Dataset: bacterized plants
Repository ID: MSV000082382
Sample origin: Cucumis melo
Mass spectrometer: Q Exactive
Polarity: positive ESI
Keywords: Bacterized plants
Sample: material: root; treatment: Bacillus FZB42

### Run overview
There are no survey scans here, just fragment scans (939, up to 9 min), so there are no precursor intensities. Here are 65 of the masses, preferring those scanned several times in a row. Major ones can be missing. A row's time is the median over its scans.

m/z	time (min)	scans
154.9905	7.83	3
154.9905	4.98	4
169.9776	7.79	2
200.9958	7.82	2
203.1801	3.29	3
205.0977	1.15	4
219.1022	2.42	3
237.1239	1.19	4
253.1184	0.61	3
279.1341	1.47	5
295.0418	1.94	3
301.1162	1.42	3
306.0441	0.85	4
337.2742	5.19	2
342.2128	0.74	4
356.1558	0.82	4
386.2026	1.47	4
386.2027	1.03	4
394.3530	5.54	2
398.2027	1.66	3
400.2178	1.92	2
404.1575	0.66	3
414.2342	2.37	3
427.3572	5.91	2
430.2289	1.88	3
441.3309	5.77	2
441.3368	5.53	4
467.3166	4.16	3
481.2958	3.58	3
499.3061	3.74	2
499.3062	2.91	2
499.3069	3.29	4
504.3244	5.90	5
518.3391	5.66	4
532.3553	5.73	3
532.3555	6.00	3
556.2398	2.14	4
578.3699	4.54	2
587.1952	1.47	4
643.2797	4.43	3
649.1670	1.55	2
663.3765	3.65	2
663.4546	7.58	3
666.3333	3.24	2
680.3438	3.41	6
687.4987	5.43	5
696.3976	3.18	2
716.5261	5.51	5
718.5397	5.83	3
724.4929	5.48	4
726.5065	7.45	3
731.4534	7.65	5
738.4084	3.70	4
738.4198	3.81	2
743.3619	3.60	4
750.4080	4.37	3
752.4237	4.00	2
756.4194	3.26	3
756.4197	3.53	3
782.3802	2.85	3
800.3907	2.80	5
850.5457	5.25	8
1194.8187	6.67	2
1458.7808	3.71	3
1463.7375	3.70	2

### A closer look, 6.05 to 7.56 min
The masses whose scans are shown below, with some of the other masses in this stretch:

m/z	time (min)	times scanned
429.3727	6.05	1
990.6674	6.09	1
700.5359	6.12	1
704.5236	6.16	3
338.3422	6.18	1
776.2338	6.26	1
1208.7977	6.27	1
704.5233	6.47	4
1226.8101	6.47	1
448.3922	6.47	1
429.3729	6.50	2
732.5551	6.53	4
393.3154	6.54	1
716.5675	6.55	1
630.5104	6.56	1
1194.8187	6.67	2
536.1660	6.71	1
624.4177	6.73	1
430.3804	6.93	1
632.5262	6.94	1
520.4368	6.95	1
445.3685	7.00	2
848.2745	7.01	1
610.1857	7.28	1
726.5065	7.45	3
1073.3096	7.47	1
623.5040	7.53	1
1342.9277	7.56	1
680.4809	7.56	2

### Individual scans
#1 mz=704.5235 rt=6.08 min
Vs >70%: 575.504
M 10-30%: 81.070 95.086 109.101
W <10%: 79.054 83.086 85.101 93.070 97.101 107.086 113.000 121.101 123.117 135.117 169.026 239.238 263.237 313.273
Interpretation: The ion is C38H75NO8P+. Estimated probability 1.00.
Fragment ions:
575.504 C37H67O4+
263.237 C18H31O+
239.238 C16H31O+
169.026 C4H10O5P+
123.117 C9H15+
109.101 C8H13+
107.086 C8H11+
97.101 C7H13+
95.086 C7H11+
93.070 C7H9+
85.101 C6H13+
83.086 C6H11+
81.070 C6H9+
79.054 C6H7+

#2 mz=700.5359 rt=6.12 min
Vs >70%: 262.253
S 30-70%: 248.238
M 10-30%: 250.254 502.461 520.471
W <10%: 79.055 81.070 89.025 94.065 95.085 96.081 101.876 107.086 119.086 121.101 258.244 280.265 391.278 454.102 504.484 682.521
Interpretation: Probably HexCer 33:2;O3, C39H73NO9, as [M+H]+. Estimated probability 0.87.
Fragment ions:
520.471 C33H62NO3+
502.461 C33H60NO2+
262.253 C18H32N+
250.254 C17H32N+
248.238 C17H30N+
121.101 C9H13+
119.086 C9H11+
94.065 C6H8N+

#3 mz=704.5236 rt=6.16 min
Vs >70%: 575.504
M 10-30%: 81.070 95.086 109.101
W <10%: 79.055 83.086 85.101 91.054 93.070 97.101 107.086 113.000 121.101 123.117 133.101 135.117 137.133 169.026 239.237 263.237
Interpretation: The ion is C38H75NO8P+. Estimated probability 1.00.
Fragment ions:
575.504 C37H67O4+
239.237 C16H31O+
169.026 C4H10O5P+
123.117 C9H15+
121.101 C9H13+
109.101 C8H13+
97.101 C7H13+
95.086 C7H11+
93.070 C7H9+
85.101 C6H13+
83.086 C6H11+
81.070 C6H9+

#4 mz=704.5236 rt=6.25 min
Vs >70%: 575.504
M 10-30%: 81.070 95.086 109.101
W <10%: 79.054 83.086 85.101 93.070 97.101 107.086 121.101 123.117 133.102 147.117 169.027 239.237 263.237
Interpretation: The ion is C38H75NO8P+. Estimated probability 1.00. Class: Glycerophospholipids.
Fragment ions:
575.504 C37H67O4+
169.027 C4H10O5P+
123.117 C9H15+
121.101 C9H13+
109.101 C8H13+
95.086 C7H11+
85.101 C6H13+
83.086 C6H11+
81.070 C6H9+

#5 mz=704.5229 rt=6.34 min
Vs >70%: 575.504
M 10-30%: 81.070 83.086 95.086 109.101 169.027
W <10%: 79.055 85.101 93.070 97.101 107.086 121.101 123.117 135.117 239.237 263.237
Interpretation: The ion is C38H75NO8P+. Estimated probability 1.00. Class: Glycerophospholipids.
Fragment ions:
575.504 C37H67O4+
169.027 C4H10O5P+
123.117 C9H15+
109.101 C8H13+
97.101 C7H13+
95.086 C7H11+
93.070 C7H9+
85.101 C6H13+
83.086 C6H11+
81.070 C6H9+

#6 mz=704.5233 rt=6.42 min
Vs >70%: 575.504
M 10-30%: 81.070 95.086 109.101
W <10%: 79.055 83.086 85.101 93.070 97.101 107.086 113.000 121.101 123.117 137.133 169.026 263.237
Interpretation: The ion is C38H75NO8P+. Estimated probability 1.00.
Fragment ions:
575.504 C37H67O4+
169.026 C4H10O5P+
123.117 C9H15+
121.101 C9H13+
109.101 C8H13+
97.101 C7H13+
95.086 C7H11+
93.070 C7H9+
85.101 C6H13+
83.086 C6H11+
81.070 C6H9+

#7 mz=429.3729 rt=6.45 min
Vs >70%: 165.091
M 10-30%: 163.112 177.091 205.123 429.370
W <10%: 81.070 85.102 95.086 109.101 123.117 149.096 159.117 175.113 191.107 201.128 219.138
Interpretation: The ion is C29H49O2+. Estimated probability 0.98.
Fragment ions:
429.370 C29H49O2+ precursor
219.138 C14H19O2+
205.123 C13H17O2+
191.107 C12H15O2+
177.091 C11H13O2+
175.113 C12H15O+
165.091 C10H13O2+
163.112 C11H15O+
149.096 C10H13O+
95.086 C7H11+
85.102 C6H13+
81.070 C6H9+

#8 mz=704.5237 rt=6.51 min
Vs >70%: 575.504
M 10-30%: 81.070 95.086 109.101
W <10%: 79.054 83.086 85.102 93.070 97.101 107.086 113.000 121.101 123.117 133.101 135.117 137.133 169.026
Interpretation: The ion is C38H75NO8P+. Estimated probability 1.00. Class: Glycerophospholipids.
Fragment ions:
575.504 C37H67O4+
169.026 C4H10O5P+
135.117 C10H15+
123.117 C9H15+
121.101 C9H13+
109.101 C8H13+
97.101 C7H13+
95.086 C7H11+
93.070 C7H9+
85.102 C6H13+
83.086 C6H11+
81.070 C6H9+

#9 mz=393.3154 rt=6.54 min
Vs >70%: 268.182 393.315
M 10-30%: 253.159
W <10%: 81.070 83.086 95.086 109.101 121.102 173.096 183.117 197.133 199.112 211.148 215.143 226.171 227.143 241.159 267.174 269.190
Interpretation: Tentatively Ergosta-4,6,8(14),22-tetraen-3-one, CC(C)C(C)C=CC(C)C1CCC2=C3C=CC4=CC(=O)CCC4(C)C3CCC21C (C28H40O, [M+H]+). Estimated probability 0.65.
Structure candidates for C28H40O [M+H]+, most likely first:
Ergosta-4,6,8(14),22-tetraen-3-one, CC(C)C(C)C=CC(C)C1CCC2=C3C=CC4=CC(=O)CCC4(C)C3CCC21C (0.65)
other (0.35)
Fragment ions:
393.315 C28H41O+ precursor
269.190 C19H25O+
268.182 C19H24O+•
267.174 C19H23O+
253.159 C18H21O+
211.148 C16H19+
183.117 C14H15+
109.101 C8H13+
95.086 C7H11+
83.086 C6H11+

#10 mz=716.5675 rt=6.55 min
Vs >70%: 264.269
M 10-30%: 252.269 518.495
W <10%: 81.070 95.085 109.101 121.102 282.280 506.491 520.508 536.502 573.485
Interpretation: Probably HexCer 34:1;O3, C40H77NO9, as [M+H]+. Estimated probability 0.71.
Fragment ions:
518.495 C34H64NO2+
282.280 C18H36NO+
264.269 C18H34N+
252.269 C17H34N+
81.070 C6H9+

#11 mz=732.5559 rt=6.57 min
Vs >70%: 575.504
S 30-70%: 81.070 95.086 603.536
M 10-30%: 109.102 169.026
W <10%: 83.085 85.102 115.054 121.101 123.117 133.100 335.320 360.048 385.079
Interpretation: The ion is C40H79NO8P+. Estimated probability 0.98. Class: Glycerophospholipids.
Fragment ions:
603.536 C39H71O4+
575.504 C37H67O4+
169.026 C4H10O5P+
133.100 C10H13+
123.117 C9H15+
121.101 C9H13+
115.054 C9H7+
109.102 C8H13+
95.086 C7H11+
85.102 C6H13+
83.085 C6H11+
81.070 C6H9+

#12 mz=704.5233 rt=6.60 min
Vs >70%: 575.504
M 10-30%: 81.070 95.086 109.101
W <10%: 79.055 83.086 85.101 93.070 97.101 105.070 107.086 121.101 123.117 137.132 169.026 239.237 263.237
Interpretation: The ion is C38H75NO8P+. Estimated probability 1.00. Class: Glycerophospholipids.
Fragment ions:
575.504 C37H67O4+
263.237 C18H31O+
169.026 C4H10O5P+
123.117 C9H15+
109.101 C8H13+
107.086 C8H11+
97.101 C7H13+
95.086 C7H11+
93.070 C7H9+
85.101 C6H13+
83.086 C6H11+
81.070 C6H9+
79.055 C6H7+

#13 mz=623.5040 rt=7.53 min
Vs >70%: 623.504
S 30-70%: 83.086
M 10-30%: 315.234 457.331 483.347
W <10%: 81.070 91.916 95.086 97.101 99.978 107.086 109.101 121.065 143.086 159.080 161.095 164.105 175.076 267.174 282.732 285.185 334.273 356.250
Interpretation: Candidate ion formulas, none certain: C41H67O4+ 0.81. The first would be C41H66O4 as [M+H]+. If C41H67O4+: peaks explained: 483.347 C31H47O4+, 457.331 C29H45O4+, 315.234 C21H31O2+, 285.185 C19H25O2+, 267.174 C19H23O+, 175.076 C11H11O2+, 161.095 C11H13O+, 159.080 C11H11O+, 143.086 C11H11+, 121.065 C8H9O+, 109.101 C8H13+, 107.086 C8H11+, 97.101 C7H13+, 95.086 C7H11+, 83.086 C6H11+, 81.070 C6H9+.

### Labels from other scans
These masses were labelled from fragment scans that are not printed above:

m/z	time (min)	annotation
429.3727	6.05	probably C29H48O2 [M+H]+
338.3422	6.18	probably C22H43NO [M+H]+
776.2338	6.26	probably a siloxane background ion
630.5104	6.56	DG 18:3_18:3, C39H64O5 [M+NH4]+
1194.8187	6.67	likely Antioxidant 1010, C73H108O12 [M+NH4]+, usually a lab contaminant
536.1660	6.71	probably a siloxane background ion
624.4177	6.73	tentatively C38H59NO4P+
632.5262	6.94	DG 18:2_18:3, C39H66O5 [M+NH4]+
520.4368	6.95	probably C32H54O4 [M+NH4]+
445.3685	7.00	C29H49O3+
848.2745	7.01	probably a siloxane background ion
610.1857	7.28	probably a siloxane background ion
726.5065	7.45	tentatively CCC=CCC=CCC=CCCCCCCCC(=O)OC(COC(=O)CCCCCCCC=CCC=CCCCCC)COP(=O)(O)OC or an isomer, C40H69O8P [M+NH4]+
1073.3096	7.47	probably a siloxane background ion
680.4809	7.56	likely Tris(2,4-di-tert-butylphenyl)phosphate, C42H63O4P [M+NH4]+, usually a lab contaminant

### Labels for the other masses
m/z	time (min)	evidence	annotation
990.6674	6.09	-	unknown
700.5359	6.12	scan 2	likely HexCer 33:2;O3, C39H73NO9 [M+H]+
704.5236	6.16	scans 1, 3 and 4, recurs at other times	C38H75NO8P+ (perhaps background, or a peak's tail)
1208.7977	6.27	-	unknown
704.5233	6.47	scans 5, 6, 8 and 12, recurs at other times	C38H75NO8P+ (perhaps background, or a peak's tail)
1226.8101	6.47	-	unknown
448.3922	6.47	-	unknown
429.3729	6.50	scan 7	C29H49O2+
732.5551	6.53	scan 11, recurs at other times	C40H79NO8P+ (perhaps background, or a peak's tail)
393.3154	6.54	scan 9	tentatively Ergosta-4,6,8(14),22-tetraen-3-one, C28H40O [M+H]+
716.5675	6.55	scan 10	likely HexCer 34:1;O3, C40H77NO9 [M+H]+
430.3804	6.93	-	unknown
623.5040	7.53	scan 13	unknown
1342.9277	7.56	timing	probably [2M+NH4]+ of the molecule that gives 680.4809 (likely Tris(2,4-di-tert-butylphenyl)phosphate), usually a lab contaminant

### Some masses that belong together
- At 7.56 min, 2 masses probably come from one molecule, likely Tris(2,4-di-tert-butylphenyl)phosphate (C42H63O4P), usually a lab contaminant: 680.4809 [M+NH4]+ and 1342.9277 [2M+NH4]+.